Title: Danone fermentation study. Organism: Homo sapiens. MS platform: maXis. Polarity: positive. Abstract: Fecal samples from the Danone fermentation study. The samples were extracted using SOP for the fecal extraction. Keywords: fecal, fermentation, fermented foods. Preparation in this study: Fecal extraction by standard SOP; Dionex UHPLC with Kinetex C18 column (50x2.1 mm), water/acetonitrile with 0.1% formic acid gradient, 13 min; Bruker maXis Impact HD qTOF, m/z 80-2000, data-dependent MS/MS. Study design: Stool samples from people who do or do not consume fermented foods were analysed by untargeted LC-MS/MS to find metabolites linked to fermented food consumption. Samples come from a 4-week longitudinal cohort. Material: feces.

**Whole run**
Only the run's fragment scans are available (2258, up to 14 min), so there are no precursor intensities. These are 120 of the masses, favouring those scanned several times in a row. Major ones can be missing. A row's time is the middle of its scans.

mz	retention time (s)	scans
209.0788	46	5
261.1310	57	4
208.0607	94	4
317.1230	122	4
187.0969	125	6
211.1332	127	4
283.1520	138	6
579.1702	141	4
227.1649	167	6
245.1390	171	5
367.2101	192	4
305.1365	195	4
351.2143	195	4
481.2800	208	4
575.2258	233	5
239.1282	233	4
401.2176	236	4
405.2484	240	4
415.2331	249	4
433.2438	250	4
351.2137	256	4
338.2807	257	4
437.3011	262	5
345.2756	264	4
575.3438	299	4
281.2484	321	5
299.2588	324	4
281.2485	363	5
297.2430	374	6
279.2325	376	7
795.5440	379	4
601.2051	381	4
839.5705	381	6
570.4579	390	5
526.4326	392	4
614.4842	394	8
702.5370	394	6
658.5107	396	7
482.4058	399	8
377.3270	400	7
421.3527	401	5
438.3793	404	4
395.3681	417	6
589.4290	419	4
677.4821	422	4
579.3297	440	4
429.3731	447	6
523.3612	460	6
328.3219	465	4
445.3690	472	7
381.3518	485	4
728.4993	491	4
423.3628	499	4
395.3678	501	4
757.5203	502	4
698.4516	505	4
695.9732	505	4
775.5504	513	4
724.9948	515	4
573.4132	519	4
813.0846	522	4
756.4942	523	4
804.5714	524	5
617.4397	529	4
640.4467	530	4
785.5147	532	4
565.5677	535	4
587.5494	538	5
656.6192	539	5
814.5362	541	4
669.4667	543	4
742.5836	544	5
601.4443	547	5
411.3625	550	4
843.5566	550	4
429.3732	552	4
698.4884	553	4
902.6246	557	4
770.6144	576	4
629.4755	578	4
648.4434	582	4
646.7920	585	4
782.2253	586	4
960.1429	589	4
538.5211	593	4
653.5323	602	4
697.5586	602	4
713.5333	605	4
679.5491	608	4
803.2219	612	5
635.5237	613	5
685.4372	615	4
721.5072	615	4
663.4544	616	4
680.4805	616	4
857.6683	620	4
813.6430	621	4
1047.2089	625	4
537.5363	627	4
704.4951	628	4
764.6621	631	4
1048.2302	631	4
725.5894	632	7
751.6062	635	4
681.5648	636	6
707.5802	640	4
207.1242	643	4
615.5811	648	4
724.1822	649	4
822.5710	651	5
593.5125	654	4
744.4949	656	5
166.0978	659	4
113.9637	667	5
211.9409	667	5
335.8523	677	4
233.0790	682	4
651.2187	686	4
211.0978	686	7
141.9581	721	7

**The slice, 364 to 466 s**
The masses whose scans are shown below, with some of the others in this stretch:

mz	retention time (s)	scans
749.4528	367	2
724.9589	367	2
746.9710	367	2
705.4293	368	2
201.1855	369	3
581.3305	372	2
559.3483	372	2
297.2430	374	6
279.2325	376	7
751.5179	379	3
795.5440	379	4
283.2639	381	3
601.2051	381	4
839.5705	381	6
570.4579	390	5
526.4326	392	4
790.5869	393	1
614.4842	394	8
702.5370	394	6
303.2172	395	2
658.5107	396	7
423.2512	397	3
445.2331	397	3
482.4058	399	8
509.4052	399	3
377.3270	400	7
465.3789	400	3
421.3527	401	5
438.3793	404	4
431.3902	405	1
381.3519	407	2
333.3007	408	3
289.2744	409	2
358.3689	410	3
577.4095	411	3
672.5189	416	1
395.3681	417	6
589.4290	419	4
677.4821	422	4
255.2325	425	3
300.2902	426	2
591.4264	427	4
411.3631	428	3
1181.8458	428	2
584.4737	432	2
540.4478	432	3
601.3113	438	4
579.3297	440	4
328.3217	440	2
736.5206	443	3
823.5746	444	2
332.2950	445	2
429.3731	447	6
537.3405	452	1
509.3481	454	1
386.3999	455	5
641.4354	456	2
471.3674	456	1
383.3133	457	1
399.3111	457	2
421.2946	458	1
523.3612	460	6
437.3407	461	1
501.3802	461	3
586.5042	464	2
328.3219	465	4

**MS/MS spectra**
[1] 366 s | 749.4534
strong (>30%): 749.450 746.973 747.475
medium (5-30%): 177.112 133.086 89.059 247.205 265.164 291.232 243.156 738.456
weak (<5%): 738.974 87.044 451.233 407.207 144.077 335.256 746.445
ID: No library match. Formula: undetermined. By mass alone: 144.077 C5H10N3O2+, 133.086 C6H13O3+, 89.059 C4H9O2+, 87.044 C4H7O2+.

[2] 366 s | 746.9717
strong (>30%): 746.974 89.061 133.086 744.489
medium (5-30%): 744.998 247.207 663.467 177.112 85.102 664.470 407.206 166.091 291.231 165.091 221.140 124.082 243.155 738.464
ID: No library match. Formula: undetermined. By mass alone: 89.061 C4H9O2+, 85.102 C6H13+.

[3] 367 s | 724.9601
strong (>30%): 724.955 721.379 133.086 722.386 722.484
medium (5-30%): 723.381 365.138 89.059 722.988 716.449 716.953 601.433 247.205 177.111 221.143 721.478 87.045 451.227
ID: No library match. Formula: undetermined. By mass alone: 133.086 C6H13O3+, 89.059 C4H9O2+, 87.045 C4H7O2+.

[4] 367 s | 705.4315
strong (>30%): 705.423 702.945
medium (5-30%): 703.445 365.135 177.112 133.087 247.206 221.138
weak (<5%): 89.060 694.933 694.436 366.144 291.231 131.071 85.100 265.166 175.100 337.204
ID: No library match. Formula: undetermined. By mass alone: 131.071 C6H11O3+, 89.060 C4H9O2+.

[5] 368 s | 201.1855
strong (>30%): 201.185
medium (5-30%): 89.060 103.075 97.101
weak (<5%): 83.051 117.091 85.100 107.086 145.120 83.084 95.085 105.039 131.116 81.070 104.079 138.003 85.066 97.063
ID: C12H25O2+; most likely C12H24O2 as [M+H]+. No structure assigned. Class: Fatty Acyls.
Peak formulas, by exact mass: 81.070: C6H9+; 85.066: C5H9O+; 95.085: C7H11+; 97.101: C7H13+; 103.075: C5H11O2+; 107.086: C8H11+; 117.091: C6H13O2+; 201.185: precursor

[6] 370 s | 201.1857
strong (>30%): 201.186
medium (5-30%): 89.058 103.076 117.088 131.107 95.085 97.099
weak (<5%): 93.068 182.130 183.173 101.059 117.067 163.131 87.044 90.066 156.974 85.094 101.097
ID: C12H25O2+; most likely C12H24O2 as [M+H]+. No structure assigned.

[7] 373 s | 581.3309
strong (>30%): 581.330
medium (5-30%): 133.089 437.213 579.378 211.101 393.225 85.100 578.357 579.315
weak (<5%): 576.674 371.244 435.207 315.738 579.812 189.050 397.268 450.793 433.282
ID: Ion formula probably C29H50NaO10+. This ion alone may not settle the call.

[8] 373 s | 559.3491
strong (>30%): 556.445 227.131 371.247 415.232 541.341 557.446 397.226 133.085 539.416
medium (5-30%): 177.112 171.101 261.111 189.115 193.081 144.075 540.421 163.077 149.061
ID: Ion formula probably C29H51O10+. This scan alone may not settle the call. Much of the strong signal is not assigned to this ion.

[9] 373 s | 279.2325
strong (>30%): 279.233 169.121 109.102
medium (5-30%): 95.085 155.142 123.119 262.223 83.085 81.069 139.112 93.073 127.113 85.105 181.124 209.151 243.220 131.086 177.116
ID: The ion is C18H31O2+.

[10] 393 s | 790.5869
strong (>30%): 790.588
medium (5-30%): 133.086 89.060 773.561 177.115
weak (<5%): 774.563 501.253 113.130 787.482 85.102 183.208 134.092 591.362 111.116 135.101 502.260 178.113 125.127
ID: The ion is C39H84NO14+. Class: Organooxygen compounds.
Peak formulas, by exact mass: 85.102: C6H13+; 89.060: C4H9O2+; 133.086: C6H13O3+; 135.101: C6H15O3+; 177.115: C11H15NO+•; 591.362: C26H55O14+; 773.561: C39H81O14+; 790.588: precursor

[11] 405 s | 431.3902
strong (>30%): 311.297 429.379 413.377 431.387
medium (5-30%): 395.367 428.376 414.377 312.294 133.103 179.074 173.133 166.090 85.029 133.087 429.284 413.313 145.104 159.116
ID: Ion formula probably C29H51O2+.
Peak formulas, by exact mass: 85.029: C4H5O2+; 159.116: C12H15+; 173.133: C13H17+; 311.297: C20H39O2+; 395.367: C29H47+; 413.377: C29H49O+; 431.387: precursor

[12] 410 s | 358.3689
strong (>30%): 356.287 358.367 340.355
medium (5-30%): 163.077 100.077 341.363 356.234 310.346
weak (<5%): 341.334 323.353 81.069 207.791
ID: Ion formula probably C22H48NO2+. This scan alone may not settle the call. Much of the strong signal is not assigned to this ion.

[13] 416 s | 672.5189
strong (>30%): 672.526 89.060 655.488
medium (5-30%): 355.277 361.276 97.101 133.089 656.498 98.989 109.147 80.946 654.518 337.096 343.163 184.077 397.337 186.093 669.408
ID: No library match. Formula: undetermined. By mass alone: 97.101 C7H13+, 89.060 C4H9O2+.

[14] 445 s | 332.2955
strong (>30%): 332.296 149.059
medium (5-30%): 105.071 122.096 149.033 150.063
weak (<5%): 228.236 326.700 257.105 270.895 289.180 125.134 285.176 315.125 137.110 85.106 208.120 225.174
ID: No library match. Formula: undetermined. By mass alone: 122.096 C8H12N+, 105.071 C8H9+.

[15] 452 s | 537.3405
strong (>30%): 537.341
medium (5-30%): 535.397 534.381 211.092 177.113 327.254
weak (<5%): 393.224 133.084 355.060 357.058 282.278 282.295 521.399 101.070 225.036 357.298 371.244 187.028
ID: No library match. Formula: undetermined. By mass alone: 101.070 C4H9N2O+.

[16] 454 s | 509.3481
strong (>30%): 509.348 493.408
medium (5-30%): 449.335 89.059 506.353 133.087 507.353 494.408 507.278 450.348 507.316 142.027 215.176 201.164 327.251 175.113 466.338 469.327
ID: Ion formula probably C29H49O7+.

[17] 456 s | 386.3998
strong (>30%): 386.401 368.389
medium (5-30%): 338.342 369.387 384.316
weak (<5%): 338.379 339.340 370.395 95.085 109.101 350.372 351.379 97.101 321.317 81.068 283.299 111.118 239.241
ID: The ion is C24H52NO2+.
Peak formulas, by exact mass: 95.085: C7H11+; 97.101: C7H13+; 109.101: C8H13+; 111.118: C8H15+; 283.299: C19H39O+; 338.342: C22H44NO+; 338.379: C23H48N+; 368.389: C24H50NO+; 386.401: precursor

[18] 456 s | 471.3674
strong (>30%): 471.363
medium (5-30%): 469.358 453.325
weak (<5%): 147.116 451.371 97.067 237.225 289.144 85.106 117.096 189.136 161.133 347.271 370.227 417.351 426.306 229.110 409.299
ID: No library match. Formula: undetermined. By mass alone: 161.133 C12H17+, 147.116 C11H15+.

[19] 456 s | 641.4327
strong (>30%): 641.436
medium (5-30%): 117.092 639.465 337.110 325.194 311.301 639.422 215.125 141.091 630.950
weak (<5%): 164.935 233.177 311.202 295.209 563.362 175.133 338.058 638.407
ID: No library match. Formula: undetermined. By mass alone: 141.091 C8H13O2+, 117.092 C6H13O2+.

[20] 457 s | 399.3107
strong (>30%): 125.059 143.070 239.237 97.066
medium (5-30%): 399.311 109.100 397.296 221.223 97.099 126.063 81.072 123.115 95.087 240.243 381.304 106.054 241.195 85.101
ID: Ion formula probably C23H43O5+. This scan alone may not settle the call.
Peak formulas, by exact mass: 85.101: C6H13+; 97.066: C6H9O+; 125.059: C7H9O2+; 143.070: C7H11O3+; 239.237: C16H31O+; 399.311: precursor

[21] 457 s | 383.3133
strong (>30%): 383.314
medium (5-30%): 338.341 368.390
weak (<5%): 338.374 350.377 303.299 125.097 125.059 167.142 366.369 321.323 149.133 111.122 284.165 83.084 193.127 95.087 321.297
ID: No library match. Formula: undetermined. By mass alone: 149.133 C11H17+, 125.097 C8H13O+.

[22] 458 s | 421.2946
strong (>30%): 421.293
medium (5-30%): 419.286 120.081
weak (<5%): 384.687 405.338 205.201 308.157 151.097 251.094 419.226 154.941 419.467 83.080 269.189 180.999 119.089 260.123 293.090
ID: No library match. Formula: undetermined. By mass alone: 120.081 C8H10N+.

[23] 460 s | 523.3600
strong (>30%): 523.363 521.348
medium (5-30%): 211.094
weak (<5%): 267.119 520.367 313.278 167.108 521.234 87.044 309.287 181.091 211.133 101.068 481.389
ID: Ion formula probably C28H52NaO7+. This scan alone may not settle the call.

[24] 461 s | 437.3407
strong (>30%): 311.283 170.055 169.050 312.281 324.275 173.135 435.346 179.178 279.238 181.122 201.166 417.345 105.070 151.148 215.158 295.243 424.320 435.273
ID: Ion formula probably C30H45O2+. This scan alone may not settle the call.

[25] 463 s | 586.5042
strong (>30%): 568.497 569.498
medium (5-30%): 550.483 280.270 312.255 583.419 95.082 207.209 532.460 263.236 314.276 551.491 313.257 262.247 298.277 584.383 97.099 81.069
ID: The ion is C34H68NO6+.
Peak formulas, by exact mass: 312.255: C18H34NO3+; 532.460: C30H62NO6+; 550.483: C34H64NO4+; 568.497: C34H66NO5+

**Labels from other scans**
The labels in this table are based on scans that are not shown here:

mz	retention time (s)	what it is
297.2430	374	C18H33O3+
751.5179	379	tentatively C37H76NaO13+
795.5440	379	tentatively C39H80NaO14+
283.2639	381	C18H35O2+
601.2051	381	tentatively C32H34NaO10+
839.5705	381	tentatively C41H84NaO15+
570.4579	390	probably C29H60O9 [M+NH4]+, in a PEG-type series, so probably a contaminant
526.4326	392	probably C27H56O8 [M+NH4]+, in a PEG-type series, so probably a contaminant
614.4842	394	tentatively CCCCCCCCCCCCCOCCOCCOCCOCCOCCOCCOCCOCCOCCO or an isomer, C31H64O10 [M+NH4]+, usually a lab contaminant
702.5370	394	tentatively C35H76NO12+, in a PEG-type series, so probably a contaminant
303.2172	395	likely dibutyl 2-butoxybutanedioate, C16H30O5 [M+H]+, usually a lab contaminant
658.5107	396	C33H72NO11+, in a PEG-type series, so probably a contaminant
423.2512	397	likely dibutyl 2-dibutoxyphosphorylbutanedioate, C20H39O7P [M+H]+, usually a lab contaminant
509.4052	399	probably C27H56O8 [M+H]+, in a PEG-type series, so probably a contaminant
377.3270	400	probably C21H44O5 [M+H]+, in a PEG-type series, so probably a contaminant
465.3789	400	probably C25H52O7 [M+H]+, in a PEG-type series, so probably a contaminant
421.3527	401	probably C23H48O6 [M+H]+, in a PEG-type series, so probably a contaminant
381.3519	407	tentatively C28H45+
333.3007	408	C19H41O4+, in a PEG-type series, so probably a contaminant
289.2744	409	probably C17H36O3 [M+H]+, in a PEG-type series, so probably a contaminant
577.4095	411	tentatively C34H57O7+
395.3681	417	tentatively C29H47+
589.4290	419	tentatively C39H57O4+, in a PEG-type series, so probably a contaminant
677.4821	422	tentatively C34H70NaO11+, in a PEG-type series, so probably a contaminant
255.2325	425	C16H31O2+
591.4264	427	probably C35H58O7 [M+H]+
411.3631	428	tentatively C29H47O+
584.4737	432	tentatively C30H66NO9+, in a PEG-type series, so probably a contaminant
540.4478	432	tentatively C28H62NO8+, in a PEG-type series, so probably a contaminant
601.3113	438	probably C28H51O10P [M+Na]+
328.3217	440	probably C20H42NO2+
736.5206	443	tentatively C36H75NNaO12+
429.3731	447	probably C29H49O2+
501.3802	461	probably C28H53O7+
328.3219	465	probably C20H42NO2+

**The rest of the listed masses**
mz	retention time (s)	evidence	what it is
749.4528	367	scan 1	unassigned
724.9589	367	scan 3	unassigned
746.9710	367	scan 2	unassigned
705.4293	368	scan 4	unassigned
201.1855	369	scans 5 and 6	probably C12H24O2 [M+H]+
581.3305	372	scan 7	tentatively C29H50NaO10+
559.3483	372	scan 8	tentatively C29H51O10+ (the spectrum may be mixed)
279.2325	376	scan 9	probably C18H31O2+
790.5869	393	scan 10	C39H84NO14+
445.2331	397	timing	probably [M+Na]+ of the molecule that gives 423.2512 (likely dibutyl 2-dibutoxyphosphorylbutanedioate), usually a lab contaminant
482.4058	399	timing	probably [M+NH4]+ of the molecule that gives 465.3789 (C25H52O7), in a PEG-type series, so probably a contaminant
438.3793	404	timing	probably [M+NH4]+ of the molecule that gives 421.3527 (C23H48O6), in a PEG-type series, so probably a contaminant
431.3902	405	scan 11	tentatively C29H51O2+
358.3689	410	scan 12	tentatively C22H48NO2+ (the spectrum may be mixed)
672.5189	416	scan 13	unassigned
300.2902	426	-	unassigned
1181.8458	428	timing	probably [2M+H]+ of the molecule that gives 591.4264 (C35H58O7)
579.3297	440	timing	probably [M+H]+ of the molecule that gives 601.3113 (C28H51O10P)
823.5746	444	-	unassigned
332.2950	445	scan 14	unassigned
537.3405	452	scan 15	unassigned
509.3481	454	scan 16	tentatively C29H49O7+
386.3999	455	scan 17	C24H52NO2+
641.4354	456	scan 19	unassigned
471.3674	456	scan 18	unassigned
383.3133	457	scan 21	unassigned
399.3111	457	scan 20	tentatively C23H43O5+
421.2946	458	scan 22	unassigned
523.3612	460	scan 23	tentatively C28H52NaO7+
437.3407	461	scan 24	tentatively C30H45O2+
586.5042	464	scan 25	C34H68NO6+

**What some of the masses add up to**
- At 397 s, 2 masses probably come from one molecule, likely dibutyl 2-dibutoxyphosphorylbutanedioate (C20H39O7P), usually a lab contaminant: 423.2512 [M+H]+ and 445.2331 [M+Na]+.
- At 400 s, 2 masses probably come from one molecule, C25H52O7, in a PEG-type series, so probably a contaminant: 465.3789 [M+H]+ and 482.4058 [M+NH4]+.
- At 401 s, 2 masses probably come from one molecule, C23H48O6, in a PEG-type series, so probably a contaminant: 421.3527 [M+H]+ and 438.3793 [M+NH4]+.
- At 427 s, 2 masses probably come from one molecule, C35H58O7: 591.4264 [M+H]+ and 1181.8458 [2M+H]+.
- At 438 s, 2 masses probably come from one molecule, C28H51O10P: 601.3113 [M+Na]+ and 579.3297 [M+H]+.